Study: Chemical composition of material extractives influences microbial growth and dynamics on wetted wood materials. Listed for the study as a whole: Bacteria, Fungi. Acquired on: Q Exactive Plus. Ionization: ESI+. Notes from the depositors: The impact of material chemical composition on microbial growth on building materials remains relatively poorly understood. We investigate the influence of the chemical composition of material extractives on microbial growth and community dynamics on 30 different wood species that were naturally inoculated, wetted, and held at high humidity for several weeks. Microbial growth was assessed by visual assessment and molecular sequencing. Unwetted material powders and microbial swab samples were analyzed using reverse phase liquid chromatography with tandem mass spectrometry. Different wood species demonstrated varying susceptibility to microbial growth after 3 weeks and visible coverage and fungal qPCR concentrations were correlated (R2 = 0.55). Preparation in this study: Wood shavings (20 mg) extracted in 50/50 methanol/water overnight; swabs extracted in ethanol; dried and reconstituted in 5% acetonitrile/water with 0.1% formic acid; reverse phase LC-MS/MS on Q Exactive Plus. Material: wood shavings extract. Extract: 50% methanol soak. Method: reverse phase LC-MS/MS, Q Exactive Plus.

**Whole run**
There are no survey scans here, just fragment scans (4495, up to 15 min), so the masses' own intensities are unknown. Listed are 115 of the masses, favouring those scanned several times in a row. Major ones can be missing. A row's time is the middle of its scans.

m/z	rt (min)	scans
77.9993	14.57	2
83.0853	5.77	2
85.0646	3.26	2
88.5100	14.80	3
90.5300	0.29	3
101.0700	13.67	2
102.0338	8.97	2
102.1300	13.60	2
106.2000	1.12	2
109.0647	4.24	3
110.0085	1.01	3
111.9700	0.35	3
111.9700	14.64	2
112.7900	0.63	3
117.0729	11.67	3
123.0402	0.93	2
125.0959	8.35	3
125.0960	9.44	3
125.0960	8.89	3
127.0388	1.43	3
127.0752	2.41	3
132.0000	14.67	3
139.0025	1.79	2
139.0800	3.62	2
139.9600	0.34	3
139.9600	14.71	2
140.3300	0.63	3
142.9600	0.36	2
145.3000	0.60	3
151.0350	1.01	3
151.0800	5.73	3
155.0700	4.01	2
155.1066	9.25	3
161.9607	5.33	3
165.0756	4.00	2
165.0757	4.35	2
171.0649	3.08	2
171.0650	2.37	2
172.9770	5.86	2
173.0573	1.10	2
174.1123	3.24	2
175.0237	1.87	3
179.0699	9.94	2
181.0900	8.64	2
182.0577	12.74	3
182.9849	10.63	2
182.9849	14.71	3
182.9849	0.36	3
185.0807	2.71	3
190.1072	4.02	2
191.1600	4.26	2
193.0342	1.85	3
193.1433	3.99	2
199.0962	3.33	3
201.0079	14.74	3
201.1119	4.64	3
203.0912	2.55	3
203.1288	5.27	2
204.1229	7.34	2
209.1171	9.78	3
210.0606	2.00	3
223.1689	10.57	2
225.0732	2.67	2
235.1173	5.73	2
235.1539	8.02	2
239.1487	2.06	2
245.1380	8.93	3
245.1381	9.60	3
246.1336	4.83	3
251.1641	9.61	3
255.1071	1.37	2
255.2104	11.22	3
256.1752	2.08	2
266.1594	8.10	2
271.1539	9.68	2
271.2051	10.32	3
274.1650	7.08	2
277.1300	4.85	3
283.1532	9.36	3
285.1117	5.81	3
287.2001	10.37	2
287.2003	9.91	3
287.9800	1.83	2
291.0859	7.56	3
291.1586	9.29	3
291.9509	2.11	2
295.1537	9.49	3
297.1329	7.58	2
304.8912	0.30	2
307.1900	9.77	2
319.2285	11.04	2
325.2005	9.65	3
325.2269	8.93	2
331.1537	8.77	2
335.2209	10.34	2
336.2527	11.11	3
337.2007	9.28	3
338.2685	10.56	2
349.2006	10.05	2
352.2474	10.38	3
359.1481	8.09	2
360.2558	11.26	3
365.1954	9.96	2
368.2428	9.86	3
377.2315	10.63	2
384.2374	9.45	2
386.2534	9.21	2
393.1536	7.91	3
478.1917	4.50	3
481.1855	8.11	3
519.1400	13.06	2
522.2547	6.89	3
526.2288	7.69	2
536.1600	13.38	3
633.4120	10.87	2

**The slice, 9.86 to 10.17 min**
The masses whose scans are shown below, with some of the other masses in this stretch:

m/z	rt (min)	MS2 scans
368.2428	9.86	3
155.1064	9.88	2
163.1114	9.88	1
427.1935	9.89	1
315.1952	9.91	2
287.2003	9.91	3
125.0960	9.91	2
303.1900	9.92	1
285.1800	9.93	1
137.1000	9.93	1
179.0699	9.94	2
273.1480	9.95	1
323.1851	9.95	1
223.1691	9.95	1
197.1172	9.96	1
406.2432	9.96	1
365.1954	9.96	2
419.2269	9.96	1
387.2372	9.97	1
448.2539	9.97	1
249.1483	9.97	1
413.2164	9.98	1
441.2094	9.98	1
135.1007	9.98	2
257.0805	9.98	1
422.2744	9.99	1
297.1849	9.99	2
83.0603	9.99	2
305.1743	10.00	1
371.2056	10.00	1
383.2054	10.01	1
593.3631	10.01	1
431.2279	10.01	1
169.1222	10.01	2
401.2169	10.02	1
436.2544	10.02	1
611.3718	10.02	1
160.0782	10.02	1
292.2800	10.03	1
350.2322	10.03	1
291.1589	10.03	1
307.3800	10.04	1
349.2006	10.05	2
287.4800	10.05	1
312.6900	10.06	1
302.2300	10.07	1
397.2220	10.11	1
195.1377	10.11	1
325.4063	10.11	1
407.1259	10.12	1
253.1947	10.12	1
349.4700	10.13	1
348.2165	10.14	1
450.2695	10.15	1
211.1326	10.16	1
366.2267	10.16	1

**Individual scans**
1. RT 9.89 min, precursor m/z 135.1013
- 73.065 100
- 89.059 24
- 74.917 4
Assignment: Likely 2-(2-Ethoxyethoxy)ethanol, CCOCCOCCO (C6H14O3, [M+H]+). Estimated probability 0.80. Likely class: Organooxygen compounds.
Peak formulas, by exact mass: m/z 89.059 C4H9O2+ | m/z 73.065 C4H9O+ (*CCOCC)
Chance of each structure for C6H14O3 [M+H]+: 2-(2-Ethoxyethoxy)ethanol, CCOCCOCCO, p=0.80 | something else, p=0.20

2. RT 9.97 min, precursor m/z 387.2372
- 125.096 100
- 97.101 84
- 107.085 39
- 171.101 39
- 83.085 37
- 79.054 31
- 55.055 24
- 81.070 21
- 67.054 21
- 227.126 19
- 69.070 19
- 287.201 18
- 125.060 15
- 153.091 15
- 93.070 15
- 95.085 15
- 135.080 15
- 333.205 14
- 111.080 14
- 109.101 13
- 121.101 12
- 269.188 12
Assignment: The ion is C20H35O7+. Estimated probability 0.99.
Peak formulas, by exact mass: m/z 333.205 C20H29O4+ | m/z 287.201 C19H27O2+ | m/z 171.101 C9H15O3+ | m/z 153.091 C9H13O2+ | m/z 135.080 C9H11O+ | m/z 125.096 C8H13O+ | m/z 125.060 C7H9O2+ | m/z 121.101 C9H13+ | m/z 111.080 C7H11O+ | m/z 109.101 C8H13+ | m/z 107.085 C8H11+ | m/z 97.101 C7H13+ | m/z 95.085 C7H11+ | m/z 93.070 C7H9+ | m/z 83.085 C6H11+ | m/z 81.070 C6H9+ | m/z 79.054 C6H7+ | m/z 69.070 C5H9+ | m/z 67.054 C5H7+ | m/z 55.055 C4H7+

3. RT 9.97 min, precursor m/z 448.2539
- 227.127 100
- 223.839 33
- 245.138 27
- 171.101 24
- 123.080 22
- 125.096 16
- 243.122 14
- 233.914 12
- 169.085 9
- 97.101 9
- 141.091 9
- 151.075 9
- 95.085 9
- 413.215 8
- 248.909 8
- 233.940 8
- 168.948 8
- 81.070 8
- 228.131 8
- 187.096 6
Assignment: C21H38NO9+; most likely C21H34O9 as [M+NH4]+. No structure assigned. Estimated probability 0.88.
Peak formulas, by exact mass: m/z 413.215 C21H33O8+ | m/z 245.138 C12H21O5+ | m/z 243.122 C12H19O5+ | m/z 227.127 C12H19O4+ | m/z 187.096 C9H15O4+ | m/z 171.101 C9H15O3+ | m/z 169.085 C9H13O3+ | m/z 151.075 C9H11O2+ | m/z 141.091 C8H13O2+ | m/z 125.096 C8H13O+ | m/z 123.080 C8H11O+ | m/z 97.101 C7H13+ | m/z 95.085 C7H11+ | m/z 81.070 C6H9+

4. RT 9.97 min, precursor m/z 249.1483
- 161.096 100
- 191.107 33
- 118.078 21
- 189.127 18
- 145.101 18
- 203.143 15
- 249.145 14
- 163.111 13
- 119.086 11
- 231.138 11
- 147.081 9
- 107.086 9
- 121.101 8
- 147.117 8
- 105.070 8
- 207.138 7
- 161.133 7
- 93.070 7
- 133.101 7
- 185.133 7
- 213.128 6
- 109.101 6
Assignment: The ion is C15H21O3+. Estimated probability 1.00.
Peak formulas, by exact mass: m/z 231.138 C15H19O2+ | m/z 213.128 C15H17O+ | m/z 207.138 C13H19O2+ | m/z 203.143 C14H19O+ | m/z 191.107 C12H15O2+ | m/z 189.127 C13H17O+ | m/z 185.133 C14H17+ | m/z 163.111 C11H15O+ | m/z 161.133 C12H17+ | m/z 161.096 C11H13O+ | m/z 147.117 C11H15+ | m/z 147.081 C10H11O+ | m/z 145.101 C11H13+ | m/z 133.101 C10H13+ | m/z 121.101 C9H13+ | m/z 119.086 C9H11+ | m/z 118.078 C9H10+• | m/z 109.101 C8H13+ | m/z 107.086 C8H11+ | m/z 105.070 C8H9+ | m/z 93.070 C7H9+

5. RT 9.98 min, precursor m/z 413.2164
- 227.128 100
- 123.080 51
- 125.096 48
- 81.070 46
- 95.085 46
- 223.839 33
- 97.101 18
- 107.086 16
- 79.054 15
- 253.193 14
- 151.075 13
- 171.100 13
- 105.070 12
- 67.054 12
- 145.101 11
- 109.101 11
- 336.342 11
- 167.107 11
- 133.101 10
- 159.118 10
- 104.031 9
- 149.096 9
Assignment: Comes out with scan 3, and the two masses fit one molecule, C21H34O9, as [M+NH4]+ there and [M+H-H2O]+ here. The ion is then C21H33O8+.
Peak formulas, by exact mass: m/z 227.128 C12H19O4+ | m/z 167.107 C10H15O2+ | m/z 151.075 C9H11O2+ | m/z 149.096 C10H13O+ | m/z 145.101 C11H13+ | m/z 133.101 C10H13+ | m/z 125.096 C8H13O+ | m/z 123.080 C8H11O+ | m/z 109.101 C8H13+ | m/z 107.086 C8H11+ | m/z 105.070 C8H9+ | m/z 97.101 C7H13+ | m/z 95.085 C7H11+ | m/z 81.070 C6H9+ | m/z 79.054 C6H7+ | m/z 67.054 C5H7+

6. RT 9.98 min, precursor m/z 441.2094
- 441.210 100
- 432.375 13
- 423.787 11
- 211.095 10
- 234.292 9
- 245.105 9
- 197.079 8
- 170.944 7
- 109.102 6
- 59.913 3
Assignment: The ion is C20H34NaO9+. This ion alone may not settle the call.

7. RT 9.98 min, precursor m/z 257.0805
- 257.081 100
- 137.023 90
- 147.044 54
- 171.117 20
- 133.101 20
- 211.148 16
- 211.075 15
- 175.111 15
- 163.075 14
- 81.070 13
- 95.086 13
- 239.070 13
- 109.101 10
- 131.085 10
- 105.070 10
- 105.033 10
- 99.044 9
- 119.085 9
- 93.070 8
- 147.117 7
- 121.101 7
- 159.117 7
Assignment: [M+H]+ of C15H12O4; probably isoliquiritigenin, O=C(C=Cc1ccc(O)cc1)c1ccc(O)cc1O or a near isomer. Estimated probability 0.80.
Peak formulas, by exact mass: m/z 257.081 C15H13O4+ precursor | m/z 239.070 C15H11O3+ | m/z 211.075 C14H11O2+ | m/z 147.044 C9H7O2+ | m/z 137.023 C7H5O3+ | m/z 105.070 C8H9+ | m/z 105.033 C7H5O+ | m/z 99.044 C5H7O2+ | m/z 93.070 C7H9+

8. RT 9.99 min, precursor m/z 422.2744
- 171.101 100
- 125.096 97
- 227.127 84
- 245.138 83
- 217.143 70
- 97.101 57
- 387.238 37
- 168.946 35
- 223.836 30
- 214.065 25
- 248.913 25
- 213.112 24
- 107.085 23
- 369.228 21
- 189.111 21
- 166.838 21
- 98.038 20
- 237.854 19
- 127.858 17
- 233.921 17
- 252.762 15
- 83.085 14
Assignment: Tentative composition C20H40NO8+.
Peak formulas, by exact mass: m/z 387.238 C20H35O7+ | m/z 369.228 C20H33O6+ | m/z 245.138 C12H21O5+ | m/z 227.127 C12H19O4+ | m/z 217.143 C11H21O4+ | m/z 213.112 C11H17O4+ | m/z 189.111 C9H17O4+ | m/z 171.101 C9H15O3+ | m/z 125.096 C8H13O+ | m/z 107.085 C8H11+ | m/z 97.101 C7H13+ | m/z 83.085 C6H11+

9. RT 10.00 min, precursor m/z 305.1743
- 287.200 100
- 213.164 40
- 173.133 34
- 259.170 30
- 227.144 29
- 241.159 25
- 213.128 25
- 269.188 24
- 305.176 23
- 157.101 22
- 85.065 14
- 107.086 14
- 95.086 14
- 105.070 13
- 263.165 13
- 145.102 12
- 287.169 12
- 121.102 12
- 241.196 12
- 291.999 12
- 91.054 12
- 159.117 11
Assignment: C18H25O4+; most likely C18H24O4 as [M+H]+. No structure assigned. Estimated probability 0.84.
Peak formulas, by exact mass: m/z 305.176 C18H25O4+ precursor | m/z 259.170 C17H23O2+ | m/z 227.144 C16H19O+ | m/z 213.164 C16H21+ | m/z 173.133 C13H17+ | m/z 159.117 C12H15+ | m/z 157.101 C12H13+ | m/z 145.102 C11H13+ | m/z 121.102 C9H13+ | m/z 107.086 C8H11+ | m/z 105.070 C8H9+ | m/z 95.086 C7H11+ | m/z 91.054 C7H7+ | m/z 85.065 C5H9O+
Chance of each structure for C18H24O4 [M+H]+: C=C1CCC(C2CC(=O)OC2=O)C(=O)CCC2C1CC2(C)C, p=0.32 | Tanzawaic acid F, CC1C=CC2CC(C(=O)O)CC(C)C2C1C=CC=CC(=O)O, p=0.14 | something else, p=0.54

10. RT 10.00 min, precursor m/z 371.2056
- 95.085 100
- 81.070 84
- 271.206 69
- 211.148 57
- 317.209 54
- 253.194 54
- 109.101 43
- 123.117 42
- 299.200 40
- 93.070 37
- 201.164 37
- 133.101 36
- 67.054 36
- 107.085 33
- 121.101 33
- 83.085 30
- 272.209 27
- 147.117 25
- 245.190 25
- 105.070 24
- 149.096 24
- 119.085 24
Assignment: Candidate ion formulas, none certain: C19H31O7+ 0.30. Low-mass fragments fit 149.096 C10H13O+, 147.117 C11H15+, 133.101 C10H13+, 123.117 C9H15+, 121.101 C9H13+, 119.085 C9H11+, 109.101 C8H13+, 107.085 C8H11+, 105.070 C8H9+, 95.085 C7H11+, 93.070 C7H9+, 83.085 C6H11+, 81.070 C6H9+, 67.054 C5H7+.

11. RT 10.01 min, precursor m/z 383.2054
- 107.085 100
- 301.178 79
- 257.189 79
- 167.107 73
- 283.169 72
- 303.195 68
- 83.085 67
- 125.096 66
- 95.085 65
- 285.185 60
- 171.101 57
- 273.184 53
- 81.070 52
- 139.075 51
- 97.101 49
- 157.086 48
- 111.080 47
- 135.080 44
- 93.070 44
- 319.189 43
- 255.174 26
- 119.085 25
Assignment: Tentative composition C20H31O7+. This ion alone may not settle the call. Estimated probability 0.80.
Peak formulas, by exact mass: m/z 319.189 C19H27O4+ | m/z 303.195 C19H27O3+ | m/z 285.185 C19H25O2+ | m/z 283.169 C19H23O2+ | m/z 273.184 C18H25O2+ | m/z 257.189 C18H25O+ | m/z 255.174 C18H23O+ | m/z 171.101 C9H15O3+ | m/z 167.107 C10H15O2+ | m/z 157.086 C8H13O3+ | m/z 139.075 C8H11O2+ | m/z 135.080 C9H11O+ | m/z 125.096 C8H13O+ | m/z 119.085 C9H11+ | m/z 111.080 C7H11O+ | m/z 107.085 C8H11+ | m/z 97.101 C7H13+ | m/z 95.085 C7H11+ | m/z 93.070 C7H9+ | m/z 83.085 C6H11+ | m/z 81.070 C6H9+

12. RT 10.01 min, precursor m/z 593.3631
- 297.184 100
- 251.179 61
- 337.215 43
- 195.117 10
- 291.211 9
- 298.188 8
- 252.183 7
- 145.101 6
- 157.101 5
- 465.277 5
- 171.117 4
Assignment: Possibly a dimer of the ion at 297.184. Low-mass fragments fit 157.101 C12H13+, 145.101 C11H13+.

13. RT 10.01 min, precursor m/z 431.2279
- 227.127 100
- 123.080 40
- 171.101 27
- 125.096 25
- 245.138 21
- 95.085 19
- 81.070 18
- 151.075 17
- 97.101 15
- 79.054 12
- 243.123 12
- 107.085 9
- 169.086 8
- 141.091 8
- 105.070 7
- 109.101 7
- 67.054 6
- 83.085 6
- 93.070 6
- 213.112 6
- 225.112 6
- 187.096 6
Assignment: Elutes with scan 3, and together they fit one molecule, C21H34O9, as [M+NH4]+ there and [M+H]+ here. The ion is then C21H35O9+.
Peak formulas, by exact mass: m/z 245.138 C12H21O5+ | m/z 243.123 C12H19O5+ | m/z 227.127 C12H19O4+ | m/z 225.112 C12H17O4+ | m/z 213.112 C11H17O4+ | m/z 187.096 C9H15O4+ | m/z 171.101 C9H15O3+ | m/z 169.086 C9H13O3+ | m/z 151.075 C9H11O2+ | m/z 141.091 C8H13O2+ | m/z 125.096 C8H13O+ | m/z 123.080 C8H11O+ | m/z 109.101 C8H13+ | m/z 107.085 C8H11+ | m/z 105.070 C8H9+ | m/z 97.101 C7H13+ | m/z 95.085 C7H11+ | m/z 93.070 C7H9+ | m/z 83.085 C6H11+ | m/z 81.070 C6H9+ | m/z 79.054 C6H7+ | m/z 67.054 C5H7+

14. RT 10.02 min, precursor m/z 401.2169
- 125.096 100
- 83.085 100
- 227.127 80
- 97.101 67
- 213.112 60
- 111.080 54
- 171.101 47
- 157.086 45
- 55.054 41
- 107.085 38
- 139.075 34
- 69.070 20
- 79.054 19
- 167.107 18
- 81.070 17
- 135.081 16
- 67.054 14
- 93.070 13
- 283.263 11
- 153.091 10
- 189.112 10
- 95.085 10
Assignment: Tentative composition C20H33O8+. Estimated probability 0.70.
Peak formulas, by exact mass: m/z 227.127 C12H19O4+ | m/z 213.112 C11H17O4+ | m/z 189.112 C9H17O4+ | m/z 171.101 C9H15O3+ | m/z 167.107 C10H15O2+ | m/z 157.086 C8H13O3+ | m/z 153.091 C9H13O2+ | m/z 139.075 C8H11O2+ | m/z 135.081 C9H11O+ | m/z 125.096 C8H13O+ | m/z 111.080 C7H11O+ | m/z 107.085 C8H11+ | m/z 97.101 C7H13+ | m/z 95.085 C7H11+ | m/z 93.070 C7H9+ | m/z 83.085 C6H11+ | m/z 81.070 C6H9+ | m/z 79.054 C6H7+ | m/z 69.070 C5H9+ | m/z 67.054 C5H7+ | m/z 55.054 C4H7+

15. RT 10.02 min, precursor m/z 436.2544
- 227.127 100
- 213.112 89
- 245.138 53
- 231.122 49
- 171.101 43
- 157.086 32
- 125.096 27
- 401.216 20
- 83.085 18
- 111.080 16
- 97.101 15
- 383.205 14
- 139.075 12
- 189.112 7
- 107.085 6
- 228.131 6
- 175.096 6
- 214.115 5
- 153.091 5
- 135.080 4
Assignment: Tentative composition C20H38NO9+.
Peak formulas, by exact mass: m/z 401.216 C20H33O8+ | m/z 383.205 C20H31O7+ | m/z 245.138 C12H21O5+ | m/z 231.122 C11H19O5+ | m/z 227.127 C12H19O4+ | m/z 213.112 C11H17O4+ | m/z 189.112 C9H17O4+ | m/z 175.096 C8H15O4+ | m/z 171.101 C9H15O3+ | m/z 157.086 C8H13O3+ | m/z 153.091 C9H13O2+ | m/z 139.075 C8H11O2+ | m/z 135.080 C9H11O+ | m/z 125.096 C8H13O+ | m/z 111.080 C7H11O+ | m/z 107.085 C8H11+ | m/z 97.101 C7H13+ | m/z 83.085 C6H11+

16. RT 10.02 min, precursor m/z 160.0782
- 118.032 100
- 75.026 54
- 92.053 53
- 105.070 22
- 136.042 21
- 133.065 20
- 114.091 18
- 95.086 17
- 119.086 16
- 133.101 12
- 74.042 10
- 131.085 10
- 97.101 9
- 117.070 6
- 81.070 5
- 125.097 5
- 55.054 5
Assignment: Tentative composition C7H14NOS+. Estimated probability 0.57.
Peak formulas, by exact mass: m/z 118.032 C4H8NOS+ | m/z 114.091 C6H12NO+ | m/z 97.101 C7H13+ | m/z 95.086 C7H11+ | m/z 92.053 C3H10NS+ | m/z 81.070 C6H9+ | m/z 75.026 C3H7S+ | m/z 55.054 C4H7+

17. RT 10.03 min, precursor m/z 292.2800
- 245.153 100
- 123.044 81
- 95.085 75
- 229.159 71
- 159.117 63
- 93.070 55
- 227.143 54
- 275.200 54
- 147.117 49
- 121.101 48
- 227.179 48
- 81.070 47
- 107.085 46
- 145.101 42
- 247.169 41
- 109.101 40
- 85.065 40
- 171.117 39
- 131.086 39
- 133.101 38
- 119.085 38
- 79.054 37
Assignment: Low-mass fragments fit 85.065 C5H9O+, 81.070 C6H9+, 79.054 C6H7+.

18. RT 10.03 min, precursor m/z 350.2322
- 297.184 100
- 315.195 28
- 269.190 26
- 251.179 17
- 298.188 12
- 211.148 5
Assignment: C20H32NO4+; most likely C20H28O4 as [M+NH4]+. No structure assigned. Estimated probability 0.96.
Peak formulas, by exact mass: m/z 315.195 C20H27O3+ | m/z 297.184 C20H25O2+ | m/z 269.190 C19H25O+ | m/z 251.179 C19H23+
Chance of each structure for C20H28O4 [M+NH4]+: CC(C)(O)c1ccc2c(c1)C(O)CC1C(C)(C(=O)O)CCCC21C, p=0.05 | C=C1C(O)CCC2(CO)CCC34C(=O)OC(CC3C)C3CC1C2C34, p=0.03 | 7beta,12alpha-Dihydroxykaurenolide, C=C1CC23CC1C(O)CC2C1(C)CCCC2(C)C(=O)OC(C21)C3O, p=0.03 | something else, p=0.89

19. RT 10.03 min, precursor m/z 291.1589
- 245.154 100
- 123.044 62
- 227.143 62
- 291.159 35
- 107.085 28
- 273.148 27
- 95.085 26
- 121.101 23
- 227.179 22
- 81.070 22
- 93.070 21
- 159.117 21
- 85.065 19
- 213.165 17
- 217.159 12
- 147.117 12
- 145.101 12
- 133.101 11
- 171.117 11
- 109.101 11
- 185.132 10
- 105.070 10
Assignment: The ion is C17H23O4+. Estimated probability 0.99.
Peak formulas, by exact mass: m/z 291.159 C17H23O4+ precursor | m/z 273.148 C17H21O3+ | m/z 245.154 C16H21O2+ | m/z 227.143 C16H19O+ | m/z 217.159 C15H21O+ | m/z 185.132 C14H17+ | m/z 171.117 C13H15+ | m/z 159.117 C12H15+ | m/z 147.117 C11H15+ | m/z 145.101 C11H13+ | m/z 133.101 C10H13+ | m/z 123.044 C7H7O2+ | m/z 121.101 C9H13+ | m/z 109.101 C8H13+ | m/z 107.085 C8H11+ | m/z 105.070 C8H9+ | m/z 95.085 C7H11+ | m/z 93.070 C7H9+ | m/z 85.065 C5H9O+ | m/z 81.070 C6H9+

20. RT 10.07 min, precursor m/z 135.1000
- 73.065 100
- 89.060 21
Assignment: C6H15O3+; most likely C6H14O3 as [M+H]+. No structure assigned. Estimated probability 0.84. Likely class: Organooxygen compounds.
Peak formulas, by exact mass: m/z 89.060 C4H9O2+ | m/z 73.065 C4H9O+
Chance of each structure for C6H14O3 [M+H]+: 2-(2-Ethoxyethoxy)ethanol, CCOCCOCCO, p=0.22 | something else, p=0.78

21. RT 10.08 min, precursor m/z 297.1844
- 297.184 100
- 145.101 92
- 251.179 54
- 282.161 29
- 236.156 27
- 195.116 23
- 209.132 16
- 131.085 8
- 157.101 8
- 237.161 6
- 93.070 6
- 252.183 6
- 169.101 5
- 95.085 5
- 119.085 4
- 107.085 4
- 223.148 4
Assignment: Elutes with scan 18, and the two masses fit one molecule, C20H28O4, as [M+NH4]+ there and [M+H-2H2O]+ here. So this ion is probably C20H25O2+.
Peak formulas, by exact mass: m/z 297.184 C20H25O2+ precursor | m/z 282.161 C19H22O2+• | m/z 251.179 C19H23+ | m/z 236.156 C18H20+• | m/z 223.148 C17H19+ | m/z 209.132 C16H17+ | m/z 195.116 C15H15+ | m/z 169.101 C13H13+ | m/z 157.101 C12H13+ | m/z 145.101 C11H13+ | m/z 131.085 C10H11+ | m/z 119.085 C9H11+ | m/z 107.085 C8H11+ | m/z 95.085 C7H11+ | m/z 93.070 C7H9+

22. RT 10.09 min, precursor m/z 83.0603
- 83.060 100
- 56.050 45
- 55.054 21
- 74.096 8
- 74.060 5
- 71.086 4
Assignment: C4H7N2+; most likely C4H6N2 as [M+H]+. No structure assigned. Estimated probability 0.95.
Peak formulas, by exact mass: m/z 83.060 C4H7N2+ precursor | m/z 56.050 C3H6N+
Chance of each structure for C4H6N2 [M+H]+: Fomepizole, Cc1cn[nH]c1, p=0.38 | 4-methylimidazole, Cc1cnc[nH]1, p=0.07 | something else, p=0.55

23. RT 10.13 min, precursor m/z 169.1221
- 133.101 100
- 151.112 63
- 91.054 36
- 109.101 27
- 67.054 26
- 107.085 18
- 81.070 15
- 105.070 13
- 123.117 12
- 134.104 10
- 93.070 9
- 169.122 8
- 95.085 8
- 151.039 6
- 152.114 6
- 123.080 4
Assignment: The ion is C10H17O2+. Estimated probability 1.00. Likely class: Lactones.
Peak formulas, by exact mass: m/z 169.122 C10H17O2+ precursor | m/z 151.112 C10H15O+ | m/z 133.101 C10H13+ | m/z 123.117 C9H15+ | m/z 123.080 C8H11O+ | m/z 109.101 C8H13+ | m/z 107.085 C8H11+ | m/z 105.070 C8H9+ | m/z 95.085 C7H11+ | m/z 93.070 C7H9+ | m/z 91.054 C7H7+ | m/z 81.070 C6H9+ | m/z 67.054 C5H7+

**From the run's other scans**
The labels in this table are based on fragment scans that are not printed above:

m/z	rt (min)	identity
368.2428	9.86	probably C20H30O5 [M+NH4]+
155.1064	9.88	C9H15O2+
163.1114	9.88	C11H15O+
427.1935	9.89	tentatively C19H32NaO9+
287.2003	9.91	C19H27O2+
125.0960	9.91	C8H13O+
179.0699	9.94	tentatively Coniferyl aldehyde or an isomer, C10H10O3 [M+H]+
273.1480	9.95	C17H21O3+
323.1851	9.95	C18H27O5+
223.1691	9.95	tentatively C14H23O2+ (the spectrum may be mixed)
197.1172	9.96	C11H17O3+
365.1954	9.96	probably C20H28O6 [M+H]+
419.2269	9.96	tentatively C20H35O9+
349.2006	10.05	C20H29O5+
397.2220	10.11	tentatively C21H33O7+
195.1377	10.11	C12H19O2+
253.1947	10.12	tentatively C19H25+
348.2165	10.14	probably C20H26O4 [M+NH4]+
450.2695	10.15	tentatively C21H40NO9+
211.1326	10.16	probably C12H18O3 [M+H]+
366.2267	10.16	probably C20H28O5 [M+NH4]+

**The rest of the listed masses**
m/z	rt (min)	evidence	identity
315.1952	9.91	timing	probably [M+H-2H2O]+ of the molecule that gives 368.2428 (C20H30O5)
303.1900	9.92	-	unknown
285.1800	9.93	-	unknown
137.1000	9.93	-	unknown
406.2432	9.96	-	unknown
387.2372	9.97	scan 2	C20H35O7+
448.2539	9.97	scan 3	probably C21H34O9 [M+NH4]+
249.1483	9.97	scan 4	C15H21O3+
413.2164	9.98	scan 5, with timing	probably [M+H-H2O]+ of the molecule that gives 448.2539 (C21H34O9)
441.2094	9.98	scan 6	probably C20H34NaO9+
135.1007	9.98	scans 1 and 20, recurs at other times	likely 2-(2-Ethoxyethoxy)ethanol, C6H14O3 [M+H]+, usually a lab contaminant (perhaps background, or a peak's tail)
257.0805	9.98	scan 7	likely isoliquiritigenin or an isomer, C15H12O4 [M+H]+
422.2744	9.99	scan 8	tentatively C20H40NO8+
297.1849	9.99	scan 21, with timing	probably [M+H-2H2O]+ of the molecule that gives 350.2322 (C20H28O4)
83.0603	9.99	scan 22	probably C4H6N2 [M+H]+
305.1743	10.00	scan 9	probably C18H24O4 [M+H]+
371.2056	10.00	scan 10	unknown
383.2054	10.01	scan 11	tentatively C20H31O7+
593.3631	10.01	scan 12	unknown
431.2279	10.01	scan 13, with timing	probably [M+H]+ of the molecule that gives 448.2539 (C21H34O9)
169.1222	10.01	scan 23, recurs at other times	C10H17O2+ (perhaps background, or a peak's tail)
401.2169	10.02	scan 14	tentatively C20H33O8+
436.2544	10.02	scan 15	tentatively C20H38NO9+
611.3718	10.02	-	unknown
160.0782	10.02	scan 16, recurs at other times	tentatively C7H14NOS+ (perhaps background, or a peak's tail)
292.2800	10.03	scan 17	unknown
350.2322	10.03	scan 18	probably C20H28O4 [M+NH4]+
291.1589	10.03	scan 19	C17H23O4+
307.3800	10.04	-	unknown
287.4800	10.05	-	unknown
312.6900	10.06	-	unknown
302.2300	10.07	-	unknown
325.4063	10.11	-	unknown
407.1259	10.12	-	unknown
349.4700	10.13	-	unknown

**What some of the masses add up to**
- At 9.86 min, 2 masses probably come from one molecule, C20H30O5: 368.2428 [M+NH4]+ and 315.1952 [M+H-2H2O]+.
- At 9.97 min, 3 masses probably come from one molecule, C21H34O9: 448.2539 [M+NH4]+, 431.2279 [M+H]+ and 413.2164 [M+H-H2O]+.
- At 10.03 min, 2 masses probably come from one molecule, C20H28O4: 350.2322 [M+NH4]+ and 297.1849 [M+H-2H2O]+.